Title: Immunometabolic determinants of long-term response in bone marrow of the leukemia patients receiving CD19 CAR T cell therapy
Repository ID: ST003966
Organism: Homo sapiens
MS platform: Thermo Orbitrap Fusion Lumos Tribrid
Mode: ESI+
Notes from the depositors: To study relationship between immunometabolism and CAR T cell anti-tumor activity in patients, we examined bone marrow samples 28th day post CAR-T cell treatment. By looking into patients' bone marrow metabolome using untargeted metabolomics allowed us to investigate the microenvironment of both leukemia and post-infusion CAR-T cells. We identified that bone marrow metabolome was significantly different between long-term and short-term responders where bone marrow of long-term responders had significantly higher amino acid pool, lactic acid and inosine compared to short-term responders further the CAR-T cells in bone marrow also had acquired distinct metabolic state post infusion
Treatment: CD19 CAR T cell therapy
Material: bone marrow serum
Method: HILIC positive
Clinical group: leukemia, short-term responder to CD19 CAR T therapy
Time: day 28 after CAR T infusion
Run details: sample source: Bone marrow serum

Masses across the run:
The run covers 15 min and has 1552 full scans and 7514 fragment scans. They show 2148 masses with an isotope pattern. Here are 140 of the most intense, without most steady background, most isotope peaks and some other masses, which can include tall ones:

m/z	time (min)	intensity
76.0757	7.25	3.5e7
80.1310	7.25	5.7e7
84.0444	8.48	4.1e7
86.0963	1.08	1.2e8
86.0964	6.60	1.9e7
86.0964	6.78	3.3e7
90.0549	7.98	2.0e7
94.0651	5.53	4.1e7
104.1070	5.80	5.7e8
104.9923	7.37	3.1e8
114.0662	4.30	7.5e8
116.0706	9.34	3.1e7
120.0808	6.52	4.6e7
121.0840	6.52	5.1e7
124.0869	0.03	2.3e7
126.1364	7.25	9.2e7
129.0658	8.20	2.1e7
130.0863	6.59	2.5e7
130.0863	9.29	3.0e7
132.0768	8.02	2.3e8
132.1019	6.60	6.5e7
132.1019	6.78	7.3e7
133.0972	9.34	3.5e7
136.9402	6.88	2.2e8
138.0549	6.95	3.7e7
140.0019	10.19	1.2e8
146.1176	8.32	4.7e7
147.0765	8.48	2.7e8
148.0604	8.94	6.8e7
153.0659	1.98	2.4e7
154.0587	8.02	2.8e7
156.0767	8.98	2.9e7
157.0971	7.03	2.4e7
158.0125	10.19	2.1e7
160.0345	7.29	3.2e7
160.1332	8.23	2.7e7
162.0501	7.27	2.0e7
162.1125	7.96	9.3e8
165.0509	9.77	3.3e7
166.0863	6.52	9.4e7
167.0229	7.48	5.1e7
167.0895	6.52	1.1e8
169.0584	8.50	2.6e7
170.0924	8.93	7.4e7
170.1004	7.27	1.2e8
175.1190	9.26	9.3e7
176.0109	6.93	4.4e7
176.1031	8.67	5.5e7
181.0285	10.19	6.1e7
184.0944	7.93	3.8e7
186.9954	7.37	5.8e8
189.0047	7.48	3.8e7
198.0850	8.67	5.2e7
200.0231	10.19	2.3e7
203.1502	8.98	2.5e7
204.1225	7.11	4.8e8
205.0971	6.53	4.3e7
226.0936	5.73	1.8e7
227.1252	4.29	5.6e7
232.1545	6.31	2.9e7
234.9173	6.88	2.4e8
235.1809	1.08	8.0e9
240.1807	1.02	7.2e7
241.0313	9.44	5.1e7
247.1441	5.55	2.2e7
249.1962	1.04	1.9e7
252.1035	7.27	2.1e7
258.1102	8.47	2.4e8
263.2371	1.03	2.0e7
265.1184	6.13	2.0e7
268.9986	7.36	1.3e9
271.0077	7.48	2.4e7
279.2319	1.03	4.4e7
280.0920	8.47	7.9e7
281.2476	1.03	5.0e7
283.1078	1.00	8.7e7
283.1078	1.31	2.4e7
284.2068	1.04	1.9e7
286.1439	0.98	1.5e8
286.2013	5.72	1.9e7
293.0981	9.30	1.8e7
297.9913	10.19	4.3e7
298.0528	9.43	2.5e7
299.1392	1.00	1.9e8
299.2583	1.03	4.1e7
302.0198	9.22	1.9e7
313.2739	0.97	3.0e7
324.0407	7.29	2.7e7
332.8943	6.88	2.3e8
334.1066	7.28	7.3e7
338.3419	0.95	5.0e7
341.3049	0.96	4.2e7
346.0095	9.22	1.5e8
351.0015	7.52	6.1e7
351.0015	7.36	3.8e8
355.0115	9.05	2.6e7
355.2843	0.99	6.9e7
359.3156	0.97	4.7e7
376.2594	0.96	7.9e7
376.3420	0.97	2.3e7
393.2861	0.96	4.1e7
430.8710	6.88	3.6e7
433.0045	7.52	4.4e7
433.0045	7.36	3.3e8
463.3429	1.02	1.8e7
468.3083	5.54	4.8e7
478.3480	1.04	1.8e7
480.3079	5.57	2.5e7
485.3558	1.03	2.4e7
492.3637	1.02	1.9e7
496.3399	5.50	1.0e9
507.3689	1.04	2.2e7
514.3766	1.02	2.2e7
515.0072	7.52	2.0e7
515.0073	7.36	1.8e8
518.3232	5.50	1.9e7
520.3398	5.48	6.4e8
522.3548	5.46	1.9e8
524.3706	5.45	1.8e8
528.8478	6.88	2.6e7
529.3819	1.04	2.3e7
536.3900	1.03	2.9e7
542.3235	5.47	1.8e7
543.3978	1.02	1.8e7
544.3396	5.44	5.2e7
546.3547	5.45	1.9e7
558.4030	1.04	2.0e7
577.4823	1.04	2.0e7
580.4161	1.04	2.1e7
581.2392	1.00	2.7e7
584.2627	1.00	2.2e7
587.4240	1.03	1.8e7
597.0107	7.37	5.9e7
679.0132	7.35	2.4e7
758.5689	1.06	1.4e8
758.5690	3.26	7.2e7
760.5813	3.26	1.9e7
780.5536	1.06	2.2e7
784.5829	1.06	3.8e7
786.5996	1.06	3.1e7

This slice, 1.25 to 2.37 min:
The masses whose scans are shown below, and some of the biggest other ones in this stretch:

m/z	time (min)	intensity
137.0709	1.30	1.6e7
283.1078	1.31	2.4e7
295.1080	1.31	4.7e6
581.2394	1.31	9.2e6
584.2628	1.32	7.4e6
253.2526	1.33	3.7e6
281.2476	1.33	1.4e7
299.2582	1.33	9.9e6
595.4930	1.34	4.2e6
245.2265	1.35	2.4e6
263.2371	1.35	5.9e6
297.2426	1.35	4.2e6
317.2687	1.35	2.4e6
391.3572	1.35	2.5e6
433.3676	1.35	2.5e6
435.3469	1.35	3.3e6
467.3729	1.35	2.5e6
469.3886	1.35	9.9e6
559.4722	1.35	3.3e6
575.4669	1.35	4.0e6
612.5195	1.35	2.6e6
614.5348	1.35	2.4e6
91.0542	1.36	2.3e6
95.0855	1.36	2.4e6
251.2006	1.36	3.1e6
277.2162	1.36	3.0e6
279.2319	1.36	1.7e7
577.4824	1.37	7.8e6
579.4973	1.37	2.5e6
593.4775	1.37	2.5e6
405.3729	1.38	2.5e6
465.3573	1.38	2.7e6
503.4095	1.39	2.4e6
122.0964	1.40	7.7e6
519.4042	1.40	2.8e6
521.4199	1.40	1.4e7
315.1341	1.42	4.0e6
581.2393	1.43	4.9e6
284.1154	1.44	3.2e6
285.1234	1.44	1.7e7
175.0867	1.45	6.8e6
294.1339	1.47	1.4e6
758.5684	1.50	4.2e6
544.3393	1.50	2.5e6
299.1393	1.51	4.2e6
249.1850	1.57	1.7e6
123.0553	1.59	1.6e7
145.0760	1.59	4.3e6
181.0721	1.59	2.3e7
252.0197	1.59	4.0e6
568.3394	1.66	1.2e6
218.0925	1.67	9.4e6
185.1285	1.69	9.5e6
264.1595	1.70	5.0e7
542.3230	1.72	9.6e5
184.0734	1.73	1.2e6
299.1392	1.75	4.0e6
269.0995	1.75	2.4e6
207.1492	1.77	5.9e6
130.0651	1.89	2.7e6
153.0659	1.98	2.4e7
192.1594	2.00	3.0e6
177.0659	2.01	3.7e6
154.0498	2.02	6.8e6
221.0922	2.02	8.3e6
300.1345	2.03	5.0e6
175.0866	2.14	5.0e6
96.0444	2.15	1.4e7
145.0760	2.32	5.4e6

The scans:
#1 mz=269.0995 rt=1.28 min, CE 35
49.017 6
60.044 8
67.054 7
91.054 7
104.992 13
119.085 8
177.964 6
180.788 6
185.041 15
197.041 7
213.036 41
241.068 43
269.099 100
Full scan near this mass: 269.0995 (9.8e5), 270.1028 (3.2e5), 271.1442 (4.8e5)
Likely 2,4-Diethyl-thioxanthen-9-one, CCc1cc(CC)c2sc3ccccc3c(=O)c2c1 or a close isomer (C17H16OS, [M+H]+).
Assigned peaks: m/z 269.099 C17H17OS+ precursor; m/z 241.068 C15H13OS+ (C2H4 lost); m/z 213.036 C13H9OS+ (C4H8 lost); m/z 197.041 C13H9S+ (C4H8O lost); m/z 185.041 C12H9S+ (C5H8O lost); m/z 119.085 C9H11+; m/z 91.054 C7H7+; m/z 67.054 C5H7+
Chance of each structure for C17H16OS [M+H]+: 2,4-Diethyl-thioxanthen-9-one, CCc1cc(CC)c2sc3ccccc3c(=O)c2c1 (44%); something else (56%)

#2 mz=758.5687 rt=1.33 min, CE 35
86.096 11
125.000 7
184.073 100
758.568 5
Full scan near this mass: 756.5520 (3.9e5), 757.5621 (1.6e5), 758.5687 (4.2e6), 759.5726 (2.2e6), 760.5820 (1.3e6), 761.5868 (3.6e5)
phosphatidylcholine; PC 34:2; C42H80NO8P; [M+H]+.
Assigned peaks: m/z 758.568 C42H81NO8P+ precursor; m/z 184.073 C5H15NO4P+; m/z 125.000 C2H6O4P+; m/z 86.096 C5H12N+

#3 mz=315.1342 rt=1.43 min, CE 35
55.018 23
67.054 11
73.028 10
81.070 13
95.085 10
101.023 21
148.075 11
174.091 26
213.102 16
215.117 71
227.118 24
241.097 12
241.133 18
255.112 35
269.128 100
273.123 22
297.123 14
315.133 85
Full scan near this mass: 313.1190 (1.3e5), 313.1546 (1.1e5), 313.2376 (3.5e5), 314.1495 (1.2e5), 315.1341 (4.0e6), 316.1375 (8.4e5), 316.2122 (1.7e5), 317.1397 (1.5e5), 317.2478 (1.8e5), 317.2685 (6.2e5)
Likely formula C17H18N2O4 ([M+H]+, ion C17H19N2O4+).
Assigned peaks: m/z 315.133 C17H19N2O4+ precursor; m/z 297.123 C17H17N2O3+ (H2O lost); m/z 273.123 C15H17N2O3+ (C2H2O lost); m/z 269.128 C16H17N2O2+ (CH2O2 lost); m/z 255.112 C15H15N2O2+ (C2H4O2 lost); m/z 241.133 C15H17N2O+ (C2H2O3 lost); m/z 241.097 C14H13N2O2+ (C3H6O2 lost); m/z 227.118 C14H15N2O+ (C3H4O3 lost); m/z 215.117 C13H15N2O+; m/z 213.102 C13H13N2O+; m/z 174.091 C11H12NO+; m/z 148.075 C9H10NO+; m/z 101.023 C4H5O3+; m/z 95.085 C7H11+; m/z 81.070 C6H9+; m/z 73.028 C3H5O2+; m/z 67.054 C5H7+; m/z 55.018 C3H3O+

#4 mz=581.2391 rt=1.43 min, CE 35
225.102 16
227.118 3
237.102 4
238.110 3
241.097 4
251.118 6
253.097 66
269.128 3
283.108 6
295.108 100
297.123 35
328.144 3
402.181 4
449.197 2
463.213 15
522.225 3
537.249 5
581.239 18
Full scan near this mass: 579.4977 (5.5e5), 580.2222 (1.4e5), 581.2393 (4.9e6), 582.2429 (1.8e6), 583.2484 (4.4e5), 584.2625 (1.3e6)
Likely formula C33H32N4O6 ([M+H]+, ion C33H33N4O6+).
Assigned peaks: m/z 581.239 C33H33N4O6+ precursor; m/z 537.249 C32H33N4O4+ (CO2 lost); m/z 297.123 C17H17N2O3+; m/z 295.108 C17H15N2O3+; m/z 283.108 C16H15N2O3+; m/z 253.097 C15H13N2O2+; m/z 251.118 C16H15N2O+; m/z 225.102 C14H13N2O+

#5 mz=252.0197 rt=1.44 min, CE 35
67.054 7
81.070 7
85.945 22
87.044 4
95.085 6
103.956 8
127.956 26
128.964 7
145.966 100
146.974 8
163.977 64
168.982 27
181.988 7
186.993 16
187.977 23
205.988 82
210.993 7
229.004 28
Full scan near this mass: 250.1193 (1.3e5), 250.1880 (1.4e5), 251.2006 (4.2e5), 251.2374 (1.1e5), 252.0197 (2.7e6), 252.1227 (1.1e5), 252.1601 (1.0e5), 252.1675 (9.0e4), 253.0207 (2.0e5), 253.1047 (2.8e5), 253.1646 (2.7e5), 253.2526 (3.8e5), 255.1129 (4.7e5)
Likely inorganic or metal-containing ion.

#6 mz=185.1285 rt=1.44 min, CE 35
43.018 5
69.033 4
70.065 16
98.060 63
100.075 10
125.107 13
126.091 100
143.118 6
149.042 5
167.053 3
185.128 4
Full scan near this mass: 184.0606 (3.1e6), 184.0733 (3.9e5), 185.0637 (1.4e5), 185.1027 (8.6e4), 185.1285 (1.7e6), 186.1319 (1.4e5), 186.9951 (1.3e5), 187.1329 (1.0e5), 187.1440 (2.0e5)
[M+H]+ of C9H16N2O2; best candidate, uncertain: N-[3-(2-oxopyrrolidin-1-yl)propyl]acetamide, CC(=O)NCCCN1CCCC1=O. Likely class: Pyrrolidines.
Assigned peaks: m/z 185.128 C9H17N2O2+ precursor; m/z 143.118 C7H15N2O+ (C2H2O lost); m/z 126.091 C7H12NO+ (C2H5NO lost); m/z 125.107 C7H13N2+ (C2H4O2 lost); m/z 100.075 C5H10NO+ (C4H7NO lost); m/z 98.060 C5H8NO+ (C4H9NO lost); m/z 70.065 C4H8N+; m/z 43.018 C2H3O+
Chance of each structure for C9H16N2O2 [M+H]+: N-[3-(2-oxopyrrolidin-1-yl)propyl]acetamide, CC(=O)NCCCN1CCCC1=O (61%); something else (39%)

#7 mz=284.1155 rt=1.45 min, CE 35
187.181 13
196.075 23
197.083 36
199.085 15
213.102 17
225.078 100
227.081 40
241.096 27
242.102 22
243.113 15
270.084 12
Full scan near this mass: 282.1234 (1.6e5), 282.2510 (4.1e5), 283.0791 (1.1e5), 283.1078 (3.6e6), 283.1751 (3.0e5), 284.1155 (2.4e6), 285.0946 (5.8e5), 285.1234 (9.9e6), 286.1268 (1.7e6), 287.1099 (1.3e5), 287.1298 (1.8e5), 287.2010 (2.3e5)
Tentative composition C14H14N5O2+.

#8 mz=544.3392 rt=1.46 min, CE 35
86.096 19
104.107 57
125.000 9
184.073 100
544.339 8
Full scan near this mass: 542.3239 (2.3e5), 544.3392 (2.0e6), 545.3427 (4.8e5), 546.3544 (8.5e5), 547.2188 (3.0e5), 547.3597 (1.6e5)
Tentative composition C26H52NNaO7P+. Another ion of the same compound would help confirm this.
Assigned peaks: m/z 544.339 C26H52NNaO7P+ precursor; m/z 104.107 C5H14NO+; m/z 86.096 C5H12N+

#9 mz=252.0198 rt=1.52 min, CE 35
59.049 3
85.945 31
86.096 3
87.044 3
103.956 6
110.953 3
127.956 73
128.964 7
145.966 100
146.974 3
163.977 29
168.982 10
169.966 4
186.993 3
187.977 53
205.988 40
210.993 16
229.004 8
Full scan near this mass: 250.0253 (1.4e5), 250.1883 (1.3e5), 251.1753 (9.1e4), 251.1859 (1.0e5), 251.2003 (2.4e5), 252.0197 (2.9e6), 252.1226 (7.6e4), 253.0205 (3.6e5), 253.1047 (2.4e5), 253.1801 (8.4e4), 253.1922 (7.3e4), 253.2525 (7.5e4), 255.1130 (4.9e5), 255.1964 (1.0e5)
Likely inorganic or metal-containing ion.

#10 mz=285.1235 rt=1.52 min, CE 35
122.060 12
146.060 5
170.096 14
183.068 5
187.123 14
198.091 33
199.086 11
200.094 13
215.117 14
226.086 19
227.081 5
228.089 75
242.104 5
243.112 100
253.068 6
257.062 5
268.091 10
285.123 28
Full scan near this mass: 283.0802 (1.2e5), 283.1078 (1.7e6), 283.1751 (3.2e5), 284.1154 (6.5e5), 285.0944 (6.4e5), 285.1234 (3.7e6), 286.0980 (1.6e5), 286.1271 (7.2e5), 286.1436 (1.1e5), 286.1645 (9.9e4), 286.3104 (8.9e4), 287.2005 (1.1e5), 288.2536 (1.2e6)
Likely formula C16H16N2O3 ([M+H]+, ion C16H17N2O3+).
Assigned peaks: m/z 285.123 C16H17N2O3+ precursor; m/z 243.112 C14H15N2O2+ (C2H2O lost); m/z 228.089 C13H12N2O2+•; m/z 227.081 C13H11N2O2+ (C3H6O lost); m/z 226.086 C14H12NO2+ (C2H5NO lost); m/z 215.117 C13H15N2O+ (C3H2O2 lost); m/z 200.094 C12H12N2O+•; m/z 199.086 C12H11N2O+ (C4H6O2 lost); m/z 198.091 C13H12NO+ (C3H5NO2 lost); m/z 187.123 C12H15N2+ (C4H2O3 lost); m/z 170.096 C12H12N+; m/z 146.060 C9H8NO+; m/z 122.060 C7H8NO+

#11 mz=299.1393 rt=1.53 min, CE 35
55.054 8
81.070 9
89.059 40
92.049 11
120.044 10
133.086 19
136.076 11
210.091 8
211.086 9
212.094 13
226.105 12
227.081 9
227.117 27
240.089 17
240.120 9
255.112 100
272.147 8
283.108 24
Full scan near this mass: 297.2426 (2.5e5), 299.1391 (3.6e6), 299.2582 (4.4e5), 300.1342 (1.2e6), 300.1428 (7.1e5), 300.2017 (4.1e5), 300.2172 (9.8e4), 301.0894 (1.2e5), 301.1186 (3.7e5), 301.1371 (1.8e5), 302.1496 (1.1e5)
Likely formula C17H18N2O3 ([M+H]+, ion C17H19N2O3+). This scan alone may not settle the call.
Assigned peaks: m/z 283.108 C16H15N2O3+ (CH4 lost); m/z 255.112 C15H15N2O2+ (C2H4O lost); m/z 240.089 C14H12N2O2+•; m/z 227.117 C14H15N2O+ (C3H4O2 lost); m/z 227.081 C13H11N2O2+ (C4H8O lost); m/z 212.094 C13H12N2O+•; m/z 211.086 C13H11N2O+ (C4H8O2 lost); m/z 210.091 C14H12NO+ (C3H7NO2 lost); m/z 136.076 C8H10NO+; m/z 120.044 C7H6NO+; m/z 92.049 C6H6N+; m/z 81.070 C6H9+; m/z 55.054 C4H7+

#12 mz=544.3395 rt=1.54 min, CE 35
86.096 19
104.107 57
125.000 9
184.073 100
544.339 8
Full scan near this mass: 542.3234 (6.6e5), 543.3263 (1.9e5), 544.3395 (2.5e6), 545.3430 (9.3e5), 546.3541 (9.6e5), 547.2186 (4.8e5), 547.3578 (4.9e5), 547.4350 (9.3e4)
Tentatively the lipid LPC 20:4 (C28H50NO7P, [M+H]+).
Assigned peaks: m/z 544.339 C28H51NO7P+ precursor; m/z 184.073 C5H15NO4P+; m/z 125.000 C2H6O4P+; m/z 104.107 C5H14NO+; m/z 86.096 C5H12N+

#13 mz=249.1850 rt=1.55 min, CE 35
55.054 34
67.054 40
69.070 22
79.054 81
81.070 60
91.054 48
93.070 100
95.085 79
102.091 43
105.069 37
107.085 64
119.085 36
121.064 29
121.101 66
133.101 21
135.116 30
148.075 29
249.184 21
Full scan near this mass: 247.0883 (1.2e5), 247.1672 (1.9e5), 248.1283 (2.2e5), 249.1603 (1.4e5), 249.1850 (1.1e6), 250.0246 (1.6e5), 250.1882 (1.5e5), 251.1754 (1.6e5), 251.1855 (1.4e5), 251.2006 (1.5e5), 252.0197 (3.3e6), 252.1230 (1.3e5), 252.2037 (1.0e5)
By mass alone: 135.116 C10H15+, 133.101 C10H13+, 121.101 C9H13+, 121.064 C8H9O+, 119.085 C9H11+, 107.085 C8H11+, 105.069 C8H9+, 95.085 C7H11+, 93.070 C7H9+, 91.054 C7H7+, 81.070 C6H9+, 79.054 C6H7+, 69.070 C5H9+, 67.054 C5H7+, 55.054 C4H7+.

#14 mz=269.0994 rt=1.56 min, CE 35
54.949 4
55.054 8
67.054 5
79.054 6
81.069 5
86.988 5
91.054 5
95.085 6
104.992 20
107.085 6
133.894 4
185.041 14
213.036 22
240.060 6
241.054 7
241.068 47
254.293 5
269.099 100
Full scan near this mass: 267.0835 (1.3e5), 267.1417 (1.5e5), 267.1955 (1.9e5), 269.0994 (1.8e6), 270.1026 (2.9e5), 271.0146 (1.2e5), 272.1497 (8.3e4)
Likely 2,4-Diethyl-thioxanthen-9-one, CCc1cc(CC)c2sc3ccccc3c(=O)c2c1 or a close isomer (C17H16OS, [M+H]+).
Assigned peaks: m/z 269.099 C17H17OS+ precursor; m/z 241.068 C15H13OS+ (C2H4 lost); m/z 240.060 C15H12OS+•; m/z 213.036 C13H9OS+ (C4H8 lost); m/z 185.041 C12H9S+ (C5H8O lost); m/z 107.085 C8H11+; m/z 95.085 C7H11+; m/z 91.054 C7H7+; m/z 81.069 C6H9+; m/z 79.054 C6H7+; m/z 67.054 C5H7+; m/z 55.054 C4H7+
Chance of each structure for C17H16OS [M+H]+: 2,4-Diethyl-thioxanthen-9-one, CCc1cc(CC)c2sc3ccccc3c(=O)c2c1 (41%); 1,2-diethylthioxanthen-9-one, CCc1ccc2sc3ccccc3c(=O)c2c1CC (5%); 2,7-diethylthioxanthen-9-one, CCc1ccc2sc3ccc(CC)cc3c(=O)c2c1 (3%); 1,4-diethylthioxanthen-9-one, CCc1ccc(CC)c2c(=O)c3ccccc3sc12 (3%); something else (48%)

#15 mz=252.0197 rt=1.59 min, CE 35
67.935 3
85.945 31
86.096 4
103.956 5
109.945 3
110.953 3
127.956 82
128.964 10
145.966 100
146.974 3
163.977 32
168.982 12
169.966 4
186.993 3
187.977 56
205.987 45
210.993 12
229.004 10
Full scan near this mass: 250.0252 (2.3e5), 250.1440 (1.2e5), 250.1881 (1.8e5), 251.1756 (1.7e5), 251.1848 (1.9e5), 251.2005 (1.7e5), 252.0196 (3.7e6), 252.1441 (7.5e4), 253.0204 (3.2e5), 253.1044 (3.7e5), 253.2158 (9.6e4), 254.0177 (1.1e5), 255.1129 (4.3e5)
Likely inorganic or metal-containing ion.

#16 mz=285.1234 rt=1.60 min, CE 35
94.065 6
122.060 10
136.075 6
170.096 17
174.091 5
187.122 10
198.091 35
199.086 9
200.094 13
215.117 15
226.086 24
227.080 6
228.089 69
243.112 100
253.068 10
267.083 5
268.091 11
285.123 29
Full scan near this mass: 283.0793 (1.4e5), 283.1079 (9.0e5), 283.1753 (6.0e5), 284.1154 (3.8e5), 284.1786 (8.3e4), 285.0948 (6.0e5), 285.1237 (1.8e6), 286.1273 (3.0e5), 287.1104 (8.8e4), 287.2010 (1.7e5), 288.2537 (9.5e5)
Likely formula C16H16N2O3 ([M+H]+, ion C16H17N2O3+).
Assigned peaks: m/z 285.123 C16H17N2O3+ precursor; m/z 243.112 C14H15N2O2+ (C2H2O lost); m/z 228.089 C13H12N2O2+•; m/z 227.080 C13H11N2O2+ (C3H6O lost); m/z 226.086 C14H12NO2+ (C2H5NO lost); m/z 215.117 C13H15N2O+ (C3H2O2 lost); m/z 200.094 C12H12N2O+•; m/z 199.086 C12H11N2O+ (C4H6O2 lost); m/z 198.091 C13H12NO+ (C3H5NO2 lost); m/z 187.122 C12H15N2+ (C4H2O3 lost); m/z 174.091 C11H12NO+; m/z 170.096 C12H12N+; m/z 136.075 C8H10NO+; m/z 122.060 C7H8NO+; m/z 94.065 C6H8N+

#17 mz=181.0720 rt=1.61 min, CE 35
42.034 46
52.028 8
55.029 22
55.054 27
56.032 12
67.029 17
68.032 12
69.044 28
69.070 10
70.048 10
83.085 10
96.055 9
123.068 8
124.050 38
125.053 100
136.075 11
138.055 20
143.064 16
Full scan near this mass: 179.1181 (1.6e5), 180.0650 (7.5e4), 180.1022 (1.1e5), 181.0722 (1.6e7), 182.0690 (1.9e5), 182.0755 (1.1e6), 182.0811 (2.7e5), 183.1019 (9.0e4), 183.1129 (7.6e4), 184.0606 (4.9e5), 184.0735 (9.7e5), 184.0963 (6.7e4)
Likely formula C7H8N4O2 ([M+H]+, ion C7H9N4O2+).
Assigned peaks: m/z 124.050 C5H6N3O+ (C2H3NO lost); m/z 96.055 C4H6N3+ (C3H3NO2 lost); m/z 69.070 C5H9+; m/z 69.044 C3H5N2+; m/z 67.029 C3H3N2+; m/z 55.054 C4H7+; m/z 55.029 C2H3N2+; m/z 42.034 C2H4N+
Chance of each structure for C7H8N4O2 [M+H]+: Theophylline, Cn1c(=O)c2[nH]cnc2n(C)c1=O (17%); 1,9-dimethyl-3H-purine-2,6-dione, Cn1c(=O)[nH]c2c(ncn2C)c1=O (6%); Paraxanthine, Cn1c(O)nc2ncn(C)c2c1=O (5%); 5,6-dimethyl-1H-imidazo[4,5-d]pyridazine-4,7-dione, Cn1c(=O)c2nc[nH]c2c(=O)n1C (3%); something else (69%)

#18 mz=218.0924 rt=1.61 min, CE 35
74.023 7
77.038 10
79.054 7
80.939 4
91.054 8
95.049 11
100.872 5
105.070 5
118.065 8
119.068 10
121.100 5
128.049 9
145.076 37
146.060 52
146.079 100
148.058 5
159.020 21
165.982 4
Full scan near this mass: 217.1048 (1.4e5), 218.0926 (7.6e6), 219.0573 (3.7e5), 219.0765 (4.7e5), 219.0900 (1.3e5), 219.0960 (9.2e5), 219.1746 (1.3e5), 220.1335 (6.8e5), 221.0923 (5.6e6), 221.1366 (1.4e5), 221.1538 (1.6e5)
Ion formula C11H12N3O2+; adduct and structure open. This scan alone may not settle the call.

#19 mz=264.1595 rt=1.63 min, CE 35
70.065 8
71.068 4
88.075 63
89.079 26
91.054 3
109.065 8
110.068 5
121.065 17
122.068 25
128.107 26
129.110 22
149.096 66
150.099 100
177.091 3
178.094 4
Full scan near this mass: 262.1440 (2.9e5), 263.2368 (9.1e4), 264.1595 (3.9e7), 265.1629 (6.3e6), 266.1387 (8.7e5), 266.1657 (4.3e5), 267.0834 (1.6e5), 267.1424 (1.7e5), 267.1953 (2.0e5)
Likely formula C15H21NO3 ([M+H]+, ion C15H22NO3+). Some main peaks are unassigned, so the spectrum may be mixed.

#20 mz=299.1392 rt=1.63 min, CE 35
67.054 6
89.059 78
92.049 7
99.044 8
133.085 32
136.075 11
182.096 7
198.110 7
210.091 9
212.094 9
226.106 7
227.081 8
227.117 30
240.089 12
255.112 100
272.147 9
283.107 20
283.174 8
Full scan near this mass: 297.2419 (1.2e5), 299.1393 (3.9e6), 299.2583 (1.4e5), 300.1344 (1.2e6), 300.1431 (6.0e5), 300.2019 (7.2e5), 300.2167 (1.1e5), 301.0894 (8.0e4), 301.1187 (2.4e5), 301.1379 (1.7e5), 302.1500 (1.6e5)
Likely formula C17H18N2O3 ([M+H]+, ion C17H19N2O3+). This scan alone may not settle the call.
Assigned peaks: m/z 283.107 C16H15N2O3+ (CH4 lost); m/z 255.112 C15H15N2O2+ (C2H4O lost); m/z 240.089 C14H12N2O2+•; m/z 227.117 C14H15N2O+ (C3H4O2 lost); m/z 227.081 C13H11N2O2+ (C4H8O lost); m/z 210.091 C14H12NO+ (C3H7NO2 lost); m/z 182.096 C13H12N+; m/z 136.075 C8H10NO+; m/z 99.044 C5H7O2+; m/z 92.049 C6H6N+; m/z 67.054 C5H7+

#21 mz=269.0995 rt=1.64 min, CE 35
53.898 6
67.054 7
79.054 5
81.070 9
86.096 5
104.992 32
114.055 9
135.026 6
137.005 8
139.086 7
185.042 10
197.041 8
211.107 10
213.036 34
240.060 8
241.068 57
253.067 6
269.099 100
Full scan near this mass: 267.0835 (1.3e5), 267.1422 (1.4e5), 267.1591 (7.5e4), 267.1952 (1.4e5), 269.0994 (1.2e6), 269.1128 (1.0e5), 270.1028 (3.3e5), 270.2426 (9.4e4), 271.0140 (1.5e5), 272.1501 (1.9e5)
Likely 2,4-Diethyl-thioxanthen-9-one, CCc1cc(CC)c2sc3ccccc3c(=O)c2c1 or a close isomer (C17H16OS, [M+H]+).
Assigned peaks: m/z 269.099 C17H17OS+ precursor; m/z 253.067 C16H13OS+ (CH4 lost); m/z 241.068 C15H13OS+ (C2H4 lost); m/z 240.060 C15H12OS+•; m/z 213.036 C13H9OS+ (C4H8 lost); m/z 197.041 C13H9S+ (C4H8O lost); m/z 185.042 C12H9S+ (C5H8O lost); m/z 137.005 C7H5OS+; m/z 135.026 C8H7S+; m/z 81.070 C6H9+; m/z 79.054 C6H7+; m/z 67.054 C5H7+
Chance of each structure for C17H16OS [M+H]+: 2,4-Diethyl-thioxanthen-9-one, CCc1cc(CC)c2sc3ccccc3c(=O)c2c1 (43%); something else (57%)

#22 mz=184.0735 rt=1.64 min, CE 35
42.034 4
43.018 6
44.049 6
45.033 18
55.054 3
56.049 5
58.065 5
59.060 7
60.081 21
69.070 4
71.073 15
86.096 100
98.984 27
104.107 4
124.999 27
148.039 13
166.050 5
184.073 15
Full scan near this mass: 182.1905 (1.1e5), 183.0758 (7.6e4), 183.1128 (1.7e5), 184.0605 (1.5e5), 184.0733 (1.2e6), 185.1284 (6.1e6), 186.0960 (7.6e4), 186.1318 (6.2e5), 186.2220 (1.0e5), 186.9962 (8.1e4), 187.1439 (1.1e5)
C5H15NO4P, [M]+: Phosphocholine or an isomer (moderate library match). C[N+](C)(C)CCOP(=O)(O)O.
Assigned peaks: m/z 184.073 C5H15NO4P+ precursor; m/z 124.999 C2H6O4P+ (C3H9N lost); m/z 104.107 C5H14NO+ (HPO3 lost); m/z 98.984 H4O4P+ (C5H11N lost); m/z 86.096 C5H12N+ (H3PO4 lost); m/z 60.081 C3H10N+; m/z 58.065 C3H8N+; m/z 56.049 C3H6N+; m/z 45.033 C2H5O+; m/z 44.049 C2H6N+; m/z 42.034 C2H4N+

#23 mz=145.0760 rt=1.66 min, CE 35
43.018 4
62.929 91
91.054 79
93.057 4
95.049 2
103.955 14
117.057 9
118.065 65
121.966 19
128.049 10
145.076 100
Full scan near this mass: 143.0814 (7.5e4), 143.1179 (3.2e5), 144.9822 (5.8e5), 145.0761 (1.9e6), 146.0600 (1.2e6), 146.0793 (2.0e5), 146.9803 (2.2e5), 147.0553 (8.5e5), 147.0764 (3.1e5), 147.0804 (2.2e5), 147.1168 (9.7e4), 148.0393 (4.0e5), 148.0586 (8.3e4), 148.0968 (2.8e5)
Likely formula C9H8N2 ([M+H]+, ion C9H9N2+).
Assigned peaks: m/z 145.076 C9H9N2+ precursor; m/z 128.049 C9H6N+ (NH3 lost); m/z 118.065 C8H8N+ (HCN lost); m/z 91.054 C7H7+ (C2H2N2 lost)
Chance of each structure for C9H8N2 [M+H]+: 3-Aminoquinoline, Nc1cnc2ccccc2c1 (25%); 5-aminoisoquinoline, Nc1cccc2cnccc12 (6%); something else (69%)

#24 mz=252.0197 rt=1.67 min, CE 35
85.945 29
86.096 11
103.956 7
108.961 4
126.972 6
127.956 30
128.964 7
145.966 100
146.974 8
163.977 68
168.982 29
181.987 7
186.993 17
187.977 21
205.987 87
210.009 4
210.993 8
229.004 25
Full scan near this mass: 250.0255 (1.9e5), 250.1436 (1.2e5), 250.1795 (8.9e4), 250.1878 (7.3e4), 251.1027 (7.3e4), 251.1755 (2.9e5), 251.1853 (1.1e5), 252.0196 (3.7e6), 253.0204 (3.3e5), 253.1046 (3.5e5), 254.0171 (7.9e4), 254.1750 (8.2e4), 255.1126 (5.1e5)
Likely inorganic or metal-containing ion.

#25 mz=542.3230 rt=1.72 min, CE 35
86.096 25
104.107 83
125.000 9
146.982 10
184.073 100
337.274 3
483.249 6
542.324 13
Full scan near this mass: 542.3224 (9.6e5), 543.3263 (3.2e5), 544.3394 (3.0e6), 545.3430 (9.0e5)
Likely the lipid LPC 20:5 (C28H48NO7P, [M+H]+).
Assigned peaks: m/z 542.324 C28H49NO7P+ precursor; m/z 483.249 C25H40O7P+ (C3H9N lost); m/z 184.073 C5H15NO4P+; m/z 125.000 C2H6O4P+; m/z 104.107 C5H14NO+; m/z 86.096 C5H12N+

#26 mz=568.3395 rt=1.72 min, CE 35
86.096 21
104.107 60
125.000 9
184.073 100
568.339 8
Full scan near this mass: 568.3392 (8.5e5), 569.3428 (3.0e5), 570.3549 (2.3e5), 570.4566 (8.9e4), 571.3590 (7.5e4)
Likely formula C30H50NO7P ([M+H]+, ion C30H51NO7P+).
Assigned peaks: m/z 568.339 C30H51NO7P+ precursor; m/z 184.073 C5H15NO4P+; m/z 125.000 C2H6O4P+; m/z 104.107 C5H14NO+; m/z 86.096 C5H12N+

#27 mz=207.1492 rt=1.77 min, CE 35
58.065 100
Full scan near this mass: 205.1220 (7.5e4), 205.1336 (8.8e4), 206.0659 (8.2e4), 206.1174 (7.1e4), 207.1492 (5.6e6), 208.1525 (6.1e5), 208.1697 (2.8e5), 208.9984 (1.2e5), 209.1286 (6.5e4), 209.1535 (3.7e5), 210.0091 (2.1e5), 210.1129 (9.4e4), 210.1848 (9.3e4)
Likely formula C12H18N2O ([M+H]+, ion C12H19N2O+).
Assigned peaks: m/z 58.065 C3H8N+
Chance of each structure for C12H18N2O [M+H]+: Norlidocaine, CCNCC(=O)Nc1c(C)cccc1C (43%); 2-amino-2',6'-butyroxylidide, CCC(N)C(=O)Nc1c(C)cccc1C (3%); something else (54%)

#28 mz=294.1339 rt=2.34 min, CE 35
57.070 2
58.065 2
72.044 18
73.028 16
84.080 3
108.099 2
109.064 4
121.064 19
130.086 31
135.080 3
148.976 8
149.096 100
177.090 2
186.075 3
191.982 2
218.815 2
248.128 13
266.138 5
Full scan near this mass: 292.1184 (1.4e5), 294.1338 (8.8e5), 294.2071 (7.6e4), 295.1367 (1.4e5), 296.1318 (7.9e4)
Likely formula C15H19NO5 ([M+H]+, ion C15H20NO5+).
Assigned peaks: m/z 266.138 C14H20NO4+ (CO lost); m/z 248.128 C14H18NO3+ (CH2O2 lost); m/z 149.096 C10H13O+; m/z 130.086 C6H12NO2+; m/z 121.064 C8H9O+; m/z 109.064 C7H9O+; m/z 73.028 C3H5O2+; m/z 72.044 C3H6NO+

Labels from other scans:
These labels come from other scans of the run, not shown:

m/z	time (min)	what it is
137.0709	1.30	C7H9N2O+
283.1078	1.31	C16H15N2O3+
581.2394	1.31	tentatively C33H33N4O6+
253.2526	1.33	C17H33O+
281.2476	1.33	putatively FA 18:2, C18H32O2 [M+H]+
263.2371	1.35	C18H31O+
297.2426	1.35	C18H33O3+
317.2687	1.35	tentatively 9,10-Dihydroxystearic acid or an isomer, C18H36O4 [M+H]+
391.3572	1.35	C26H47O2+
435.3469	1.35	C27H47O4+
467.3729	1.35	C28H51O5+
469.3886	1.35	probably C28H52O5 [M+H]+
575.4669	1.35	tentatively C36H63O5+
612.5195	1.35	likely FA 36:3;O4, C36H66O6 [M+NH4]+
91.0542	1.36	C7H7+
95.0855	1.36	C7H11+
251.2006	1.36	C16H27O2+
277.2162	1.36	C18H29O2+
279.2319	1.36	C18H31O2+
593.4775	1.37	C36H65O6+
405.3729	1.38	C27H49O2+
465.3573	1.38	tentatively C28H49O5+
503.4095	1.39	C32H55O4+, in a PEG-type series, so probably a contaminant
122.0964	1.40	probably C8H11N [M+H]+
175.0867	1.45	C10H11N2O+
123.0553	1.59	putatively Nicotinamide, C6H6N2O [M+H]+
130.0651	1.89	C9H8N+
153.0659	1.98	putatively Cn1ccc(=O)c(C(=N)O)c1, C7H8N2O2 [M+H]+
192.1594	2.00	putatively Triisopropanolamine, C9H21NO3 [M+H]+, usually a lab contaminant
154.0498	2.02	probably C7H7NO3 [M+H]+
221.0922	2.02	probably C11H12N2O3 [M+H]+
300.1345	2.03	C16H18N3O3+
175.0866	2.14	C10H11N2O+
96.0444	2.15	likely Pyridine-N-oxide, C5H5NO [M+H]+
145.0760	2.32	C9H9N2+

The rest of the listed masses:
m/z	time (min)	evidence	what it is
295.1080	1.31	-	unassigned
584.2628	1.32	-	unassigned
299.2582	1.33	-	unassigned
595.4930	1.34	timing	probably [M+H]+ of the molecule that gives 612.5195 (likely FA 36:3;O4)
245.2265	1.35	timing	probably [M+H-2H2O]+ of the molecule that gives 281.2476 (putatively FA 18:2)
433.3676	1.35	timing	probably [M+H-2H2O]+ of the molecule that gives 469.3886 (C28H52O5)
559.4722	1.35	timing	probably [M+H-2H2O]+ of the molecule that gives 612.5195 (likely FA 36:3;O4)
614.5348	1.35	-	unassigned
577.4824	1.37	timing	probably [M+H-H2O]+ of the molecule that gives 612.5195 (likely FA 36:3;O4)
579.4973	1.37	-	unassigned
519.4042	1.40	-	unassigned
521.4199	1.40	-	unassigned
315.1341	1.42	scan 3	probably C17H18N2O4 [M+H]+
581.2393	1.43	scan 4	probably C33H32N4O6 [M+H]+
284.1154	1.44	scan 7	tentatively C14H14N5O2+
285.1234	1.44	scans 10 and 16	probably C16H16N2O3 [M+H]+
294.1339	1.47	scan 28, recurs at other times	probably C15H19NO5 [M+H]+ (perhaps background, or a peak's tail)
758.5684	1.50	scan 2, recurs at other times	PC 34:2, C42H80NO8P [M+H]+ (perhaps background, or a peak's tail)
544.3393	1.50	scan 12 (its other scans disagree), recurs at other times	tentatively LPC 20:4, C28H50NO7P [M+H]+ (perhaps background, or a peak's tail)
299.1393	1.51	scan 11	probably C17H18N2O3 [M+H]+
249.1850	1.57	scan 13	unassigned
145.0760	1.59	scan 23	probably C9H8N2 [M+H]+
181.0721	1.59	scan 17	probably C7H8N4O2 [M+H]+
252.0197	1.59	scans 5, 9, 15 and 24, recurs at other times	probably an inorganic or metal-containing ion (perhaps background, or a peak's tail)
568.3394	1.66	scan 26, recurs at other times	probably C30H50NO7P [M+H]+ (perhaps background, or a peak's tail)
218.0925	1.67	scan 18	probably C11H12N3O2+
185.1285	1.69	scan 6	tentatively N-[3-(2-oxopyrrolidin-1-yl)propyl]acetamide, C9H16N2O2 [M+H]+
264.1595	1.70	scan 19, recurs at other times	probably C15H21NO3 [M+H]+ (the spectrum may be mixed) (perhaps background, or a peak's tail)
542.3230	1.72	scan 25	likely LPC 20:5, C28H48NO7P [M+H]+
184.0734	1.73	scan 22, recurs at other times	tentatively Phosphocholine or an isomer, C5H15NO4P [M]+ (perhaps background, or a peak's tail)
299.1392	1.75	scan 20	probably C17H18N2O3 [M+H]+
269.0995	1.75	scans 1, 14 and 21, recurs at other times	likely 2,4-Diethyl-thioxanthen-9-one or an isomer, C17H16OS [M+H]+, usually a lab contaminant (perhaps background, or a peak's tail)
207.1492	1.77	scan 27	probably C12H18N2O [M+H]+
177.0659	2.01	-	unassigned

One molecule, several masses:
- At 1.33 min, 2 masses probably come from one molecule, putatively FA 18:2 (C18H32O2): 281.2476 [M+H]+ and 245.2265 [M+H-2H2O]+.
- At 1.35 min, 4 masses probably come from one molecule, likely FA 36:3;O4 (C36H66O6): 612.5195 [M+NH4]+, 595.4930 [M+H]+, 577.4824 [M+H-H2O]+ and 559.4722 [M+H-2H2O]+.
- At 1.35 min, 2 masses probably come from one molecule, C28H52O5: 469.3886 [M+H]+ and 433.3676 [M+H-2H2O]+.